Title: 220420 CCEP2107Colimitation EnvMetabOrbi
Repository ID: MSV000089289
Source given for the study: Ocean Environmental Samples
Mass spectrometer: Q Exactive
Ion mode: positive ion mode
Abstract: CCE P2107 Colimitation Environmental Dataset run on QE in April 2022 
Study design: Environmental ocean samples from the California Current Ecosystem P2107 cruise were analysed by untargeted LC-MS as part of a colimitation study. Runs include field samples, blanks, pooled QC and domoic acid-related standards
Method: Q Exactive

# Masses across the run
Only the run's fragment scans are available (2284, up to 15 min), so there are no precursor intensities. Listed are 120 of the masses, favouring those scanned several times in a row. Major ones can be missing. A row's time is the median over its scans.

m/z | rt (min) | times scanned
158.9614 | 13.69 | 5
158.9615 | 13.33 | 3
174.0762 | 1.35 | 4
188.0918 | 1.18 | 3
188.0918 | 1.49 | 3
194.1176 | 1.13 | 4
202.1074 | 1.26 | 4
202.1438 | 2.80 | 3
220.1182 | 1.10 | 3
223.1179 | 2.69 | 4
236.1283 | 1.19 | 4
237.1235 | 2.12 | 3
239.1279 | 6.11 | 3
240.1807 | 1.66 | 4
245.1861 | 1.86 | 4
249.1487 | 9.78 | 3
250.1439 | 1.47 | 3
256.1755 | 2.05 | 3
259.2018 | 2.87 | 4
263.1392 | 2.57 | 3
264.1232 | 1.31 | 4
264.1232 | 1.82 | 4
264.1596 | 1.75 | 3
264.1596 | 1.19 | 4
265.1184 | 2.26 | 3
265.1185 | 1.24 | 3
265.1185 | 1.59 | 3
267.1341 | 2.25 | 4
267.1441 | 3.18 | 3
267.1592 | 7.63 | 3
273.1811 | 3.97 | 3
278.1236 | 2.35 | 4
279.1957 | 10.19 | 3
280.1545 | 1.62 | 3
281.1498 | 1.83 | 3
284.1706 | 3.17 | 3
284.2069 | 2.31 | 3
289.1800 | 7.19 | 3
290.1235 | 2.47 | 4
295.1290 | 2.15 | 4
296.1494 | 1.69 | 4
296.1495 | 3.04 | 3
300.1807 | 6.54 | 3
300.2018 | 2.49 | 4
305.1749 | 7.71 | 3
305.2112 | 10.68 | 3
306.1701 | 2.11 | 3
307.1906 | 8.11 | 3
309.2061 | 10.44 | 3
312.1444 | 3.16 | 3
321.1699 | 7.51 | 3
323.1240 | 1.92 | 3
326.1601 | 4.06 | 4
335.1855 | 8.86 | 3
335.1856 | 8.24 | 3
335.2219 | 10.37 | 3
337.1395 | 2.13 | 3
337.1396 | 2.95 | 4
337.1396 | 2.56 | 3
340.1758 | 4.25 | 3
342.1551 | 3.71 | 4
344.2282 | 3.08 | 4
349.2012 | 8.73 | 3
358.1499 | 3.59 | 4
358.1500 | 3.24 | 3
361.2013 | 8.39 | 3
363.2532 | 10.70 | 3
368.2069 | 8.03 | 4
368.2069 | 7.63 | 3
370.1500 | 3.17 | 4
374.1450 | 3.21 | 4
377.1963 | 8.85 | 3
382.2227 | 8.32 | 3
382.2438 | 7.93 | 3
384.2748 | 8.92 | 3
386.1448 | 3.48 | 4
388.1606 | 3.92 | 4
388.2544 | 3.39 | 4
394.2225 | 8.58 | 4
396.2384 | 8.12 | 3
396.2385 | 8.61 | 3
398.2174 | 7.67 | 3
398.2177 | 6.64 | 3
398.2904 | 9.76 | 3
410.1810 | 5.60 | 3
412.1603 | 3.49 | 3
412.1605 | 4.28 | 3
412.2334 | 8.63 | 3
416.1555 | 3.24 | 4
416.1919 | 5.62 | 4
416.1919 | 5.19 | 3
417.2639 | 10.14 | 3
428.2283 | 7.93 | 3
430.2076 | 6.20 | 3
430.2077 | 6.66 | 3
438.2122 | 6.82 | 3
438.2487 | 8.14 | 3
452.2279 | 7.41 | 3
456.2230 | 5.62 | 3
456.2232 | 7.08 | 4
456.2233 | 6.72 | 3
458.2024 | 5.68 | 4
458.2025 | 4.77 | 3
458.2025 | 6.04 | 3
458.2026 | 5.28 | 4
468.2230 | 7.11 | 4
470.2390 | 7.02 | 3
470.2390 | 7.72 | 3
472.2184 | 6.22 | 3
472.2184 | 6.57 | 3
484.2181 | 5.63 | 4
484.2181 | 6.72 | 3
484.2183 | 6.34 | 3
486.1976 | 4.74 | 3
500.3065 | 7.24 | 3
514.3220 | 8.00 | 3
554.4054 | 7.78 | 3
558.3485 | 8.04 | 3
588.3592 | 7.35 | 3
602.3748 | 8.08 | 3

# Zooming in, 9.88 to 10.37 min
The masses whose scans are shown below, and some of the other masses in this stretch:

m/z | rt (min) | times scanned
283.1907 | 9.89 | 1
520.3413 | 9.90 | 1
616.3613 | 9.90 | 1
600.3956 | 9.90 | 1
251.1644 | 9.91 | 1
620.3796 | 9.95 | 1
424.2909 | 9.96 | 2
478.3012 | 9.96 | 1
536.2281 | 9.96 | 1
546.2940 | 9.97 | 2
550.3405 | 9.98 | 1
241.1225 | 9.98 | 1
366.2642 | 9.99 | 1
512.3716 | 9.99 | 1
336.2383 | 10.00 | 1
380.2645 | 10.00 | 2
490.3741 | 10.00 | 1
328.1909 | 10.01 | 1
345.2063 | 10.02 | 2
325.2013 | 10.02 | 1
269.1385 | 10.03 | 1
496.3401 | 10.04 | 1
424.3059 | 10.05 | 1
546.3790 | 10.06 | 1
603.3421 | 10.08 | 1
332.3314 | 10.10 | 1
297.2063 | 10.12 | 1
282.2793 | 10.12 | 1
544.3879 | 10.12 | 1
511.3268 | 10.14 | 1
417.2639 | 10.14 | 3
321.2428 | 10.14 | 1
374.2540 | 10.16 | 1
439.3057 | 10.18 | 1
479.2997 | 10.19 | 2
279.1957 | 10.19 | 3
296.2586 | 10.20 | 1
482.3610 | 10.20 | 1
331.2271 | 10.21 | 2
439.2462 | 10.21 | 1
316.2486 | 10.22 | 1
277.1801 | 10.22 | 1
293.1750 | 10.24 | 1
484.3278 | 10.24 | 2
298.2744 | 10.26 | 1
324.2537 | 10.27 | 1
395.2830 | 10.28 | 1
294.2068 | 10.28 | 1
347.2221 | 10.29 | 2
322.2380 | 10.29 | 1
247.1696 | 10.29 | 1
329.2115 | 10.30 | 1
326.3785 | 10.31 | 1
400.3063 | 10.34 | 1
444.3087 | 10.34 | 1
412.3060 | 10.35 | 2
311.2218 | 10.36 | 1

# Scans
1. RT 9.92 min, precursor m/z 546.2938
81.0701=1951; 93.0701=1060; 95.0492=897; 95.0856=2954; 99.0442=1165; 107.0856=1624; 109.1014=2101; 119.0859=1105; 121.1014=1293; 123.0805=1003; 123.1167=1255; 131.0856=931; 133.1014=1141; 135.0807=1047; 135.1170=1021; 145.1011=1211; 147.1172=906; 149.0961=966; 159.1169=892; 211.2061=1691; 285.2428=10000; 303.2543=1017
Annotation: Tentatively the lipid SQMG 14:0 (C23H44O11S, [M+NH4]+). Confidence 0.52.
Annotated peaks:
- 81.0701 = C6H9+
- 93.0701 = C7H9+
- 95.0492 = C6H7O+
- 95.0856 = C7H11+
- 99.0442 = C5H7O2+
- 107.0856 = C8H11+
- 109.1014 = C8H13+
- 119.0859 = C9H11+
- 121.1014 = C9H13+
- 123.0805 = C8H11O+
- 123.1167 = C9H15+
- 131.0856 = C10H11+
- 133.1014 = C10H13+
- 135.0807 = C9H11O+
- 135.1170 = C10H15+
- 145.1011 = C11H13+
- 147.1172 = C11H15+
- 149.0961 = C10H13O+
- 159.1169 = C12H15+
- 211.2061 = C14H27O+
- 285.2428 = C17H33O3+
- 303.2543 = C17H35O4+

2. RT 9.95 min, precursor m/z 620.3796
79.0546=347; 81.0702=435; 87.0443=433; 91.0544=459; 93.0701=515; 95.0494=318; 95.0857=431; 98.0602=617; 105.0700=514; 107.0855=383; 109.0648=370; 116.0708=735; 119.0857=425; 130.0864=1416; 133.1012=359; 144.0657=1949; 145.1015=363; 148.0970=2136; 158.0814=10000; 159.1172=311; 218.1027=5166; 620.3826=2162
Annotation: Candidate ion formulas, none certain: C34H54NO9+ 0.81. Assuming C34H54NO9+: assigned ions: 218.1027 C9H16NO5+, 158.0814 C7H12NO3+, 119.0857 C9H11+, 105.0700 C8H9+, 95.0857 C7H11+, 93.0701 C7H9+, 91.0544 C7H7+, 87.0443 C4H7O2+, 81.0702 C6H9+. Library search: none.

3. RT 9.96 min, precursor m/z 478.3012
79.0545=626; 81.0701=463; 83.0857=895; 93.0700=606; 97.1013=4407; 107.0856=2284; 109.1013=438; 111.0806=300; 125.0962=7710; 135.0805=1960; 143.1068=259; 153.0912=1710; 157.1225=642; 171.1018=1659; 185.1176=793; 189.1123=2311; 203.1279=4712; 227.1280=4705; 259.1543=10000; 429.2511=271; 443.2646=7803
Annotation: Best ion formula, uncertain: C23H44NO9+.
Annotated peaks:
- 79.0545 = C6H7+
- 81.0701 = C6H9+
- 83.0857 = C6H11+
- 93.0700 = C7H9+
- 97.1013 = C7H13+
- 107.0856 = C8H11+
- 109.1013 = C8H13+
- 125.0962 = C8H13O+
- 135.0805 = C9H11O+
- 153.0912 = C9H13O2+
- 157.1225 = C9H17O2+
- 171.1018 = C9H15O3+
- 185.1176 = C10H17O3+
- 189.1123 = C9H17O4+
- 203.1279 = C10H19O4+
- 227.1280 = C12H19O4+
- 259.1543 = C13H23O5+
- 443.2646 = C23H39O8+ loss of H2O + NH3

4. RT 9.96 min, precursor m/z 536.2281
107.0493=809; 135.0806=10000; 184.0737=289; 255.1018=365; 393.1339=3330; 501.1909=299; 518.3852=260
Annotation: Ion C30H34NO8+, likely [M+NH4]+ of C30H30O8; structure open. Confidence 0.97. Likely class: Benzene and substituted derivatives.
Annotated peaks:
- 107.0493 = C7H7O+
- 135.0806 = C9H11O+
- 393.1339 = C23H21O6+ loss of C7H13NO2

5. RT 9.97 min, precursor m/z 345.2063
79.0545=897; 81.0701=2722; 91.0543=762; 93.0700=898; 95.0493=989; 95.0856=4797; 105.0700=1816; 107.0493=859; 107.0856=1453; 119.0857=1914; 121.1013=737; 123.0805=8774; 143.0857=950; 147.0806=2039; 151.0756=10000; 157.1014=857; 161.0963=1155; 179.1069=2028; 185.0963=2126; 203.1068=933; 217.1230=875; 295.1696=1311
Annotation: The ion is C21H29O4+. Confidence 1.00.
Annotated peaks:
- 79.0545 = C6H7+
- 81.0701 = C6H9+
- 91.0543 = C7H7+
- 93.0700 = C7H9+
- 95.0493 = C6H7O+
- 95.0856 = C7H11+
- 105.0700 = C8H9+
- 107.0493 = C7H7O+
- 107.0856 = C8H11+
- 119.0857 = C9H11+
- 121.1013 = C9H13+
- 123.0805 = C8H11O+
- 143.0857 = C11H11+
- 147.0806 = C10H11O+ loss of C11H18O3
- 151.0756 = C9H11O2+ loss of C12H18O2
- 157.1014 = C12H13+ loss of C9H16O4
- 161.0963 = C11H13O+ loss of C10H16O3
- 179.1069 = C11H15O2+ loss of C10H14O2
- 185.0963 = C13H13O+ loss of C8H16O3
- 203.1068 = C13H15O2+ loss of C8H14O2
- 217.1230 = C14H17O2+ loss of C7H12O2
- 295.1696 = C20H23O2+

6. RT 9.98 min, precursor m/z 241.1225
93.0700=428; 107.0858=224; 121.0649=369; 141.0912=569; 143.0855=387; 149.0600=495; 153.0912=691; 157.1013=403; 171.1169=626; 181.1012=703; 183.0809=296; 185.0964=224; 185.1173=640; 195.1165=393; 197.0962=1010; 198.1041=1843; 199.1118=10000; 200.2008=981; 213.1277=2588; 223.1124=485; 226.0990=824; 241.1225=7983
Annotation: The ion is C16H17O2+. Confidence 1.00.
Annotated peaks:
- 93.0700 = C7H9+ loss of C9H8O2
- 141.0912 = C8H13O2+ loss of C8H4
- 149.0600 = C9H9O2+ loss of C7H8
- 153.0912 = C9H13O2+ loss of C7H4
- 157.1013 = C12H13+ loss of C4H4O2
- 171.1169 = C13H15+ loss of C3H2O2
- 181.1012 = C14H13+ loss of C2H4O2
- 197.0962 = C14H13O+ loss of C2H4O
- 198.1041 = C14H14O+•
- 199.1118 = C14H15O+ loss of C2H2O
- 213.1277 = C15H17O+ loss of CO
- 223.1124 = C16H15O+ loss of H2O
- 241.1225 = C16H17O2+ (precursor)

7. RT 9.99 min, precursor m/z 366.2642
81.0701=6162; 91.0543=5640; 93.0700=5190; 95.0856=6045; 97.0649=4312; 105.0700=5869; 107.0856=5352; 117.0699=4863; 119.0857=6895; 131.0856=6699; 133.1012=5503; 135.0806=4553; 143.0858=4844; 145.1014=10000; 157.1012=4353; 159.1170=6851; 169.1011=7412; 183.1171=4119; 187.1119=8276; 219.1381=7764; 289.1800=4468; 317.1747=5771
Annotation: Ion C21H36NO4+, likely [M+NH4]+ of C21H32O4; structure open. Confidence 0.93.
Annotated peaks:
- 81.0701 = C6H9+
- 91.0543 = C7H7+
- 93.0700 = C7H9+
- 95.0856 = C7H11+
- 97.0649 = C6H9O+
- 105.0700 = C8H9+
- 107.0856 = C8H11+
- 117.0699 = C9H9+
- 119.0857 = C9H11+
- 131.0856 = C10H11+
- 133.1012 = C10H13+
- 135.0806 = C9H11O+
- 143.0858 = C11H11+
- 145.1014 = C11H13+
- 157.1012 = C12H13+
- 159.1170 = C12H15+
- 169.1011 = C13H13+
- 183.1171 = C14H15+
- 187.1119 = C13H15O+
- 219.1381 = C14H19O2+ loss of C7H17NO2
- 289.1800 = C18H25O3+

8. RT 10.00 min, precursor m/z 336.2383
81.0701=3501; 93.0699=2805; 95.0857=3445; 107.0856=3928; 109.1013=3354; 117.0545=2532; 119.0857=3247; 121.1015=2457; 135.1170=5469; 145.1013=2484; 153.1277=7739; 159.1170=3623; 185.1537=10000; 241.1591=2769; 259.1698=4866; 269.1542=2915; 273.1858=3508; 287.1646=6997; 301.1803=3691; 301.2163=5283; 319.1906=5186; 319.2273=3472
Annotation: Best ion formula, uncertain: C16H34NO6+. Another ion of the same compound would help confirm this. Confidence 0.71.
Annotated peaks:
- 81.0701 = C6H9+
- 93.0699 = C7H9+
- 95.0857 = C7H11+
- 107.0856 = C8H11+
- 109.1013 = C8H13+
- 117.0545 = C5H9O3+
- 119.0857 = C9H11+
- 121.1015 = C9H13+
- 135.1170 = C10H15+
- 145.1013 = C11H13+
- 153.1277 = C10H17O+
- 159.1170 = C12H15+
- 185.1537 = C11H21O2+ loss of C5H13NO4

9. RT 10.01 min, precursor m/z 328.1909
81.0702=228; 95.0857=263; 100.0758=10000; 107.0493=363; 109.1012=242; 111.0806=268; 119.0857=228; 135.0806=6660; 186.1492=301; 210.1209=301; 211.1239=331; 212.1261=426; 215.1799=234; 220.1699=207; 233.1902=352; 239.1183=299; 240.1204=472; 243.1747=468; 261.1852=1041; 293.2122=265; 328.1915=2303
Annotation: The ion is C20H26NO3+. Confidence 1.00. Likely class: Benzene and substituted derivatives.
Annotated peaks:
- 100.0758 = C5H10NO+
- 135.0806 = C9H11O+ loss of C11H15NO2
- 243.1747 = C17H23O+ loss of C3H3NO2
- 261.1852 = C17H25O2+ loss of C3HNO
- 328.1915 = C20H26NO3+ (precursor)

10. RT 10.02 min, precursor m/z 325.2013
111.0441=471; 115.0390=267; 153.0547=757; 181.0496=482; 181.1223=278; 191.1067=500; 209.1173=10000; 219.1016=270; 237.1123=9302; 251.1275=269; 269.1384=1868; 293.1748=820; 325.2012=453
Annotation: Best ion formula, uncertain: C18H29O5+. Confidence 0.84.
Annotated peaks:
- 111.0441 = C6H7O2+
- 153.0547 = C8H9O3+ loss of C10H20O2
- 181.0496 = C9H9O4+ loss of C9H20O
- 191.1067 = C12H15O2+ loss of C6H14O3
- 209.1173 = C12H17O3+ loss of C6H12O2
- 237.1123 = C13H17O4+ loss of C5H12O
- 269.1384 = C14H21O5+ loss of C4H8
- 293.1748 = C17H25O4+ loss of CH4O
- 325.2012 = C18H29O5+ (precursor)

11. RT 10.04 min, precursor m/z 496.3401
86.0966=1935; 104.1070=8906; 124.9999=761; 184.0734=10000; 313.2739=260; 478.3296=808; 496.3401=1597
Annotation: Fragments are those of a lysophosphatidylcholine. Mass fits LPC 16:0, C24H50NO7P, as [M+H]+.
Annotated peaks:
- 86.0966 = C5H12N+
- 104.1070 = C5H14NO+
- 124.9999 = C2H6O4P+
- 184.0734 = C5H15NO4P+
- 478.3296 = C24H49NO6P+ loss of H2O
- 496.3401 = C24H51NO7P+ (precursor)

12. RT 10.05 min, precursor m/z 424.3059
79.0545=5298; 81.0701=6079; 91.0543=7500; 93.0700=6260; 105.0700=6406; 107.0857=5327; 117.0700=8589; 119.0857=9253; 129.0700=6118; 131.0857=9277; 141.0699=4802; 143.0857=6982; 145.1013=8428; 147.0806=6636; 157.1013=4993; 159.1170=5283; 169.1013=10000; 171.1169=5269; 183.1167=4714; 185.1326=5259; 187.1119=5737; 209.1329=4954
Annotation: Ion C24H42NO5+, likely [M+NH4]+ of C24H38O5; structure open. Confidence 0.95.
Annotated peaks:
- 79.0545 = C6H7+
- 81.0701 = C6H9+
- 91.0543 = C7H7+
- 93.0700 = C7H9+
- 105.0700 = C8H9+
- 107.0857 = C8H11+
- 117.0700 = C9H9+
- 119.0857 = C9H11+
- 129.0700 = C10H9+
- 131.0857 = C10H11+
- 141.0699 = C11H9+
- 143.0857 = C11H11+
- 145.1013 = C11H13+
- 147.0806 = C10H11O+
- 157.1013 = C12H13+
- 159.1170 = C12H15+
- 169.1013 = C13H13+
- 171.1169 = C13H15+
- 183.1167 = C14H15+
- 185.1326 = C14H17+
- 187.1119 = C13H15O+
- 209.1329 = C16H17+

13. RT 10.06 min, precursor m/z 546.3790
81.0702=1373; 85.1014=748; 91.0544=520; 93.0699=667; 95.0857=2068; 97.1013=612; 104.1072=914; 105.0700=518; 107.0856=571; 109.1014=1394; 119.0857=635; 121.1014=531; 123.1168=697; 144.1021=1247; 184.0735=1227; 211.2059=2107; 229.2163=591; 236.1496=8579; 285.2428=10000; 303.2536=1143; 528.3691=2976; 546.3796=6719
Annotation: Lipid: LDGTS 22:6 (C32H51NO6, [M+H]+).
Annotated peaks:
- 81.0702 = C6H9+
- 85.1014 = C6H13+
- 91.0544 = C7H7+
- 93.0699 = C7H9+
- 95.0857 = C7H11+
- 97.1013 = C7H13+
- 105.0700 = C8H9+
- 107.0856 = C8H11+
- 109.1014 = C8H13+
- 119.0857 = C9H11+
- 121.1014 = C9H13+
- 123.1168 = C9H15+
- 144.1021 = C7H14NO2+
- 211.2059 = C14H27O+
- 229.2163 = C14H29O2+
- 236.1496 = C10H22NO5+
- 285.2428 = C17H33O3+
- 303.2536 = C17H35O4+
- 528.3691 = C32H50NO5+ loss of H2O
- 546.3796 = C32H52NO6+ (precursor)

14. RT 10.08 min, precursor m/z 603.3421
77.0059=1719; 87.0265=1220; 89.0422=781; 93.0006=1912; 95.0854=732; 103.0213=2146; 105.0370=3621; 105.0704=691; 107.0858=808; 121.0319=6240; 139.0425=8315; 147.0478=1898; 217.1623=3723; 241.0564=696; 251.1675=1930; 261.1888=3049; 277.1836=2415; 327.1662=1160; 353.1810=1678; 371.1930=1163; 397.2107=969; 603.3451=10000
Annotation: Fragments with one fitting formula: 107.0858 C8H11+, 105.0704 C8H9+, 95.0854 C7H11+. Candidate ion formulas, none certain: C28H51N4O8S+ 0.27. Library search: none.

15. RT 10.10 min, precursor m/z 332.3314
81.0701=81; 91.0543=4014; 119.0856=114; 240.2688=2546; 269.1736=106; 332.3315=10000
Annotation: [M]+ of C23H42N: Benzyl-dimethyl-tetradecylammonium, CCCCCCCCCCCCCC[N+](C)(C)Cc1ccccc1, or an isomer much like it. Confidence 0.94. Likely class: Benzene and substituted derivatives.
Annotated peaks:
- 91.0543 = C7H7+
- 240.2688 = C16H34N+ loss of C7H8
- 332.3315 = C23H42N+ (precursor)

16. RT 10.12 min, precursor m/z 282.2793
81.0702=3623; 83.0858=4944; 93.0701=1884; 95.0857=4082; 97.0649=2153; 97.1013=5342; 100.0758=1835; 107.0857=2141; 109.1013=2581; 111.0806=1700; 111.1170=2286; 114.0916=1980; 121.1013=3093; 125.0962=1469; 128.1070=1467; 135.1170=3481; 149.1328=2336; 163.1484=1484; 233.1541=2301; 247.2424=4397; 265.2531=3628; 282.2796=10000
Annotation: The ion is C18H36NO+. Confidence 1.00. Likely class: Fatty Acyls.
Annotated peaks:
- 81.0702 = C6H9+
- 83.0858 = C6H11+ loss of C12H25NO
- 93.0701 = C7H9+
- 95.0857 = C7H11+ loss of C11H25NO
- 97.0649 = C6H9O+ loss of C12H27N
- 97.1013 = C7H13+ loss of C11H23NO
- 100.0758 = C5H10NO+ loss of C13H26
- 107.0857 = C8H11+
- 109.1013 = C8H13+ loss of C10H23NO
- 111.0806 = C7H11O+ loss of C11H25N
- 111.1170 = C8H15+ loss of C10H21NO
- 114.0916 = C6H12NO+ loss of C12H24
- 121.1013 = C9H13+
- 125.0962 = C8H13O+ loss of C10H23N
- 128.1070 = C7H14NO+ loss of C11H22
- 135.1170 = C10H15+
- 149.1328 = C11H17+
- 247.2424 = C18H31+ loss of H2O + NH3
- 265.2531 = C18H33O+ loss of NH3
- 282.2796 = C18H36NO+ (precursor)

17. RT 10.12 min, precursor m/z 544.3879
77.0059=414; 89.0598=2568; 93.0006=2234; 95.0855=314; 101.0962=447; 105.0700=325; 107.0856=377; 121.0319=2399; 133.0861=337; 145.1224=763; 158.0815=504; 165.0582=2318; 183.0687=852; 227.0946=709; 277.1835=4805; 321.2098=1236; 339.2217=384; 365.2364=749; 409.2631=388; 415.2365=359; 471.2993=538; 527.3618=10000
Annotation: Ion C26H58NO8S+, likely [M+NH4]+ of C26H54O8S; structure open. Confidence 0.77.
Annotated peaks:
- 77.0059 = C2H5OS+
- 89.0598 = C4H9O2+
- 93.0006 = C2H5O2S+
- 101.0962 = C6H13O+
- 121.0319 = C4H9O2S+
- 145.1224 = C8H17O2+
- 158.0815 = C7H12NO3+
- 165.0582 = C6H13O3S+
- 183.0687 = C6H15O4S+
- 227.0946 = C8H19O5S+
- 277.1835 = C14H29O3S+
- 471.2993 = C22H47O8S+ loss of C4H11N
- 527.3618 = C26H55O8S+ loss of NH3
Possible structures for C26H54O8S [M+NH4]+ (probability):
- 8% CCCCCCCCCCCCS(=O)(=O)OCCOCCOCCOCCOCCOCCCC (in silico)
- 7% CCCCCCCCCCS(=O)(=O)CCOCCOCCOCCOCCOCCOCCCC (in silico)
- 85% none of these

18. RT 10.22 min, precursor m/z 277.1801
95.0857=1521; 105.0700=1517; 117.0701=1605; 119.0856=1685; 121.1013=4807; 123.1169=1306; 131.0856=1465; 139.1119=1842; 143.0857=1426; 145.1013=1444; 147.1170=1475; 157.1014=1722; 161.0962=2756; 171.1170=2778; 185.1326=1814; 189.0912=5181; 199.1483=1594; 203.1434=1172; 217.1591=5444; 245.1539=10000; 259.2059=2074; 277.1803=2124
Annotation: The ion is C17H25O3+. Confidence 1.00.
Annotated peaks:
- 95.0857 = C7H11+ loss of C10H14O3
- 105.0700 = C8H9+ loss of C9H16O3
- 117.0701 = C9H9+ loss of C8H16O3
- 119.0856 = C9H11+ loss of C8H14O3
- 121.1013 = C9H13+ loss of C8H12O3
- 123.1169 = C9H15+ loss of C8H10O3
- 131.0856 = C10H11+ loss of C7H14O3
- 139.1119 = C9H15O+ loss of C8H10O2
- 143.0857 = C11H11+ loss of C6H14O3
- 145.1013 = C11H13+ loss of C6H12O3
- 147.1170 = C11H15+ loss of C6H10O3
- 157.1014 = C12H13+ loss of C5H12O3
- 161.0962 = C11H13O+ loss of C6H12O2
- 171.1170 = C13H15+ loss of C4H10O3
- 185.1326 = C14H17+ loss of C3H8O3
- 189.0912 = C12H13O2+ loss of C5H12O
- 199.1483 = C15H19+ loss of C2H6O3
- 203.1434 = C14H19O+ loss of C3H6O2
- 217.1591 = C15H21O+ loss of C2H4O2
- 245.1539 = C16H21O2+ loss of CH4O
- 277.1803 = C17H25O3+ (precursor)

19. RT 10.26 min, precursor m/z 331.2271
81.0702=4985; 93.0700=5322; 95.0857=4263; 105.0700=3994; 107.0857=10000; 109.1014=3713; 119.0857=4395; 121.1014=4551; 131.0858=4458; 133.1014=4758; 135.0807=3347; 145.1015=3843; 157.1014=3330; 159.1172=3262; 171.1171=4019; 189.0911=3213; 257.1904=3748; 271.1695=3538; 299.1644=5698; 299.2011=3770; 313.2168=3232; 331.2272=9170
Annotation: The ion is C21H31O3+. Confidence 1.00.
Annotated peaks:
- 81.0702 = C6H9+
- 93.0700 = C7H9+
- 95.0857 = C7H11+
- 105.0700 = C8H9+
- 107.0857 = C8H11+
- 109.1014 = C8H13+
- 119.0857 = C9H11+
- 121.1014 = C9H13+
- 131.0858 = C10H11+
- 133.1014 = C10H13+ loss of C11H18O3
- 135.0807 = C9H11O+ loss of C12H20O2
- 145.1015 = C11H13+ loss of C10H18O3
- 157.1014 = C12H13+ loss of C9H18O3
- 159.1172 = C12H15+ loss of C9H16O3
- 171.1171 = C13H15+ loss of C8H16O3
- 189.0911 = C12H13O2+ loss of C9H18O
- 257.1904 = C18H25O+ loss of C3H6O2
- 271.1695 = C18H23O2+ loss of C3H8O
- 299.2011 = C20H27O2+ loss of CH4O
- 313.2168 = C21H29O2+ loss of H2O
- 331.2272 = C21H31O3+ (precursor)

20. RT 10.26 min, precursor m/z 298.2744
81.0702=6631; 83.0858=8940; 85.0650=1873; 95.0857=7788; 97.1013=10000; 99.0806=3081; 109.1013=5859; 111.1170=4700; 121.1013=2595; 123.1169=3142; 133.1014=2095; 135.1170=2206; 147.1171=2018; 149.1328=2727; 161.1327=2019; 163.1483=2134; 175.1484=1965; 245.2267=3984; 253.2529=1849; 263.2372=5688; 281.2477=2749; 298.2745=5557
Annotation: The ion is C18H36NO2+. Confidence 1.00. Likely class: Fatty Acyls.
Annotated peaks:
- 81.0702 = C6H9+
- 83.0858 = C6H11+
- 85.0650 = C5H9O+
- 95.0857 = C7H11+
- 97.1013 = C7H13+
- 99.0806 = C6H11O+ loss of C12H25NO
- 109.1013 = C8H13+ loss of C10H23NO2
- 111.1170 = C8H15+ loss of C10H21NO2
- 121.1013 = C9H13+
- 123.1169 = C9H15+ loss of C9H21NO2
- 133.1014 = C10H13+
- 135.1170 = C10H15+
- 147.1171 = C11H15+
- 149.1328 = C11H17+
- 161.1327 = C12H17+
- 163.1483 = C12H19+
- 245.2267 = C18H29+ loss of 2 H2O + NH3
- 253.2529 = C17H33O+ loss of CH3NO
- 263.2372 = C18H31O+ loss of H2O + NH3
- 281.2477 = C18H33O2+ loss of NH3
- 298.2745 = C18H36NO2+ (precursor)

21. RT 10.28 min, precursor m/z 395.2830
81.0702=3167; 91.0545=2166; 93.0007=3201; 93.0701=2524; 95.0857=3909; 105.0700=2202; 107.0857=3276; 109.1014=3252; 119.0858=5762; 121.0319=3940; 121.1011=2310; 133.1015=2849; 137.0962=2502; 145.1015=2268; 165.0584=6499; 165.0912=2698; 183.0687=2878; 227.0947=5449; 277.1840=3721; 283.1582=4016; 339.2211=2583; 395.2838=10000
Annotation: Losses from the precursor: C4H8 to 339.2211. Fragments with one fitting formula: 145.1015 C11H13+, 137.0962 C9H13O+, 133.1015 C10H13+, 121.1011 C9H13+, 119.0858 C9H11+, 109.1014 C8H13+, 107.0857 C8H11+, 105.0700 C8H9+, 95.0857 C7H11+, 93.0701 C7H9+, 91.0545 C7H7+, 81.0702 C6H9+. Candidate ion formulas, none certain: C20H43O5S+ 0.32. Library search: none.

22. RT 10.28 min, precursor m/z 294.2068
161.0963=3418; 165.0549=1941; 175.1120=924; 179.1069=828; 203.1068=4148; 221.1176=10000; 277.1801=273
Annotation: The ion is C17H28NO3+. Confidence 1.00. Likely class: Benzene and substituted derivatives.
Annotated peaks:
- 161.0963 = C11H13O+ loss of C6H15NO2
- 165.0549 = C9H9O3+ loss of C8H19N
- 175.1120 = C12H15O+ loss of C5H13NO2
- 179.1069 = C11H15O2+ loss of C6H13NO
- 221.1176 = C13H17O3+ loss of C4H11N

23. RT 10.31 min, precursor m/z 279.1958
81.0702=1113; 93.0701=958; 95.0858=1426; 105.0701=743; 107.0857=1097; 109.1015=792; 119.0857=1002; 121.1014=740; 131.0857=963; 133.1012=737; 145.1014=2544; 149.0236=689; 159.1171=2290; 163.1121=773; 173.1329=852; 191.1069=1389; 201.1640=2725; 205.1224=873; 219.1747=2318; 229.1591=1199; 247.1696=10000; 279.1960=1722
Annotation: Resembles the [M+H]+ spectrum of Methyl jasmonate (CCC=CCC1C(=O)CCC1CC(=O)OC, m/z 225.1485); the precursor differs by +C4H6. Likely C17H26O3, observed as [M+H]+. Treat the relationship as a lead only.
Annotated peaks:
- 81.0702 = C6H9+ loss of C11H18O3
- 93.0701 = C7H9+ loss of C10H18O3
- 95.0858 = C7H11+ loss of C10H16O3
- 105.0701 = C8H9+ loss of C9H18O3
- 107.0857 = C8H11+ loss of C9H16O3
- 109.1015 = C8H13+ loss of C9H14O3
- 119.0857 = C9H11+ loss of C8H16O3
- 121.1014 = C9H13+ loss of C8H14O3
- 131.0857 = C10H11+ loss of C7H16O3
- 133.1012 = C10H13+ loss of C7H14O3
- 145.1014 = C11H13+ loss of C6H14O3
- 159.1171 = C12H15+ loss of C5H12O3
- 163.1121 = C11H15O+ loss of C6H12O2
- 173.1329 = C13H17+ loss of C4H10O3
- 191.1069 = C12H15O2+ loss of C5H12O
- 201.1640 = C15H21+ loss of C2H6O3
- 205.1224 = C13H17O2+ loss of C4H10O
- 219.1747 = C15H23O+ loss of C2H4O2
- 229.1591 = C16H21O+
- 247.1696 = C16H23O2+ loss of CH4O
- 279.1960 = C17H27O3+ (precursor)

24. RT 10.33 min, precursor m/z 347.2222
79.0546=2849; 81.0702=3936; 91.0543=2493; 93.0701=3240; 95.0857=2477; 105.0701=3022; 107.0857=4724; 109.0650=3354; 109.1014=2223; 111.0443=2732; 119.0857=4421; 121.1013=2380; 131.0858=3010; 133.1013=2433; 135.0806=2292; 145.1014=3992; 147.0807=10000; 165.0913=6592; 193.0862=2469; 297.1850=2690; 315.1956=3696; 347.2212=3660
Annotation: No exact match. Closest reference: Norethandrolone, CCC1(O)CCC2C3CCC4=CC(=O)CCC4C3CCC21C ([M+H]+ 303.2319), shifted by +43.9898 (+CO2). So [M+H]+ of C21H30O4. Treat the relationship as a lead only.
Annotated peaks:
- 79.0546 = C6H7+
- 81.0702 = C6H9+
- 91.0543 = C7H7+
- 93.0701 = C7H9+
- 95.0857 = C7H11+
- 105.0701 = C8H9+
- 107.0857 = C8H11+
- 109.0650 = C7H9O+
- 109.1014 = C8H13+
- 111.0443 = C6H7O2+
- 119.0857 = C9H11+
- 121.1013 = C9H13+
- 131.0858 = C10H11+
- 133.1013 = C10H13+
- 135.0806 = C9H11O+
- 145.1014 = C11H13+
- 147.0807 = C10H11O+
- 165.0913 = C10H13O2+ loss of C11H18O2
- 193.0862 = C11H13O3+ loss of C10H18O
- 347.2212 = C21H31O4+ (precursor)

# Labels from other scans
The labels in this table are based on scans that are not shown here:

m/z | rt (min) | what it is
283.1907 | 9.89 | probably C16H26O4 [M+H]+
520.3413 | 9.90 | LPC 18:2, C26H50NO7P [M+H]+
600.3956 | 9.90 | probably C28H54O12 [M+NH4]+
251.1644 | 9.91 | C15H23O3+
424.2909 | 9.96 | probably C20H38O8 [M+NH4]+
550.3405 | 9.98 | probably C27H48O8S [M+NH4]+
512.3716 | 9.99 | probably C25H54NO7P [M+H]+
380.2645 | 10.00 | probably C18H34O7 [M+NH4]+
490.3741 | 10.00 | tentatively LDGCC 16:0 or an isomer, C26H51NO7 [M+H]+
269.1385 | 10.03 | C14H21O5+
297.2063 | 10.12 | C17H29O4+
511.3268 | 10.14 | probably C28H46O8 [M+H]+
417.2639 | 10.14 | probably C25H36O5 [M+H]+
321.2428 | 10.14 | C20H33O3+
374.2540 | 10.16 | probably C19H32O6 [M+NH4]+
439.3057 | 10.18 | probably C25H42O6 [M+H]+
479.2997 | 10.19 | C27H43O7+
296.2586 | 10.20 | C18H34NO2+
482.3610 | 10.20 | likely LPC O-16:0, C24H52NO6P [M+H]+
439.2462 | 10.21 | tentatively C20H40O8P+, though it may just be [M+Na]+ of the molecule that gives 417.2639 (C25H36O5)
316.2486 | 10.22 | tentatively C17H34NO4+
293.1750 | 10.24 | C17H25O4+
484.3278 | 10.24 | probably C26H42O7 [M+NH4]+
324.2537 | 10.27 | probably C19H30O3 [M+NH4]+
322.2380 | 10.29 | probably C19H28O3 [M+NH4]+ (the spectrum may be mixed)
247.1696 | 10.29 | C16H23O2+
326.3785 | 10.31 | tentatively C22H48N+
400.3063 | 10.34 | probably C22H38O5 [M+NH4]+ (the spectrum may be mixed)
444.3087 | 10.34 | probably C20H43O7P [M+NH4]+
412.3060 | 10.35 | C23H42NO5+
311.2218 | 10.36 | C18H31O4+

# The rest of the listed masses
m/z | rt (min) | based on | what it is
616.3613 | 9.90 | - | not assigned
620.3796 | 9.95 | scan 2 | not assigned
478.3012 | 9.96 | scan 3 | tentatively C23H44NO9+
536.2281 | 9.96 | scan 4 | probably C30H30O8 [M+NH4]+
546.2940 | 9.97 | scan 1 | tentatively SQMG 14:0, C23H44O11S [M+NH4]+
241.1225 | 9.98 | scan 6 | C16H17O2+
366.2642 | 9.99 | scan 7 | probably C21H32O4 [M+NH4]+
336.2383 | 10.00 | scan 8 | tentatively C16H34NO6+
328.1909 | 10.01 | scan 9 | C20H26NO3+
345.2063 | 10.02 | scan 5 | C21H29O4+
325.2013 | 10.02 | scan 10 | tentatively C18H29O5+
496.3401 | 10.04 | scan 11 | LPC 16:0, C24H50NO7P [M+H]+
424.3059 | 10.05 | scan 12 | probably C24H38O5 [M+NH4]+
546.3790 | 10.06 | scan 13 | LDGTS 22:6, C32H51NO6 [M+H]+
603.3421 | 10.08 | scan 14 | not assigned
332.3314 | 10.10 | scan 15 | Benzyl-dimethyl-tetradecylammonium or an isomer, C23H42N [M]+, usually a lab contaminant
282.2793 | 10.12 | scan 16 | C18H36NO+
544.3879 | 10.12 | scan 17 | probably C26H54O8S [M+NH4]+
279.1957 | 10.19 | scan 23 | probably C17H26O3 [M+H]+
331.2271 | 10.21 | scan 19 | C21H31O3+
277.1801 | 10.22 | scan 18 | C17H25O3+
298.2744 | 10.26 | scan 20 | C18H36NO2+
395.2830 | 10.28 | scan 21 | not assigned
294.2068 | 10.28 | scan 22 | C17H28NO3+
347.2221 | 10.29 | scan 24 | probably C21H30O4 [M+H]+
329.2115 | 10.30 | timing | probably [M+H-H2O]+ of the molecule that gives 347.2221 (C21H30O4)

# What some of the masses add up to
- At 10.29 min, 2 masses probably come from one molecule, C21H30O4: 347.2221 [M+H]+ and 329.2115 [M+H-H2O]+.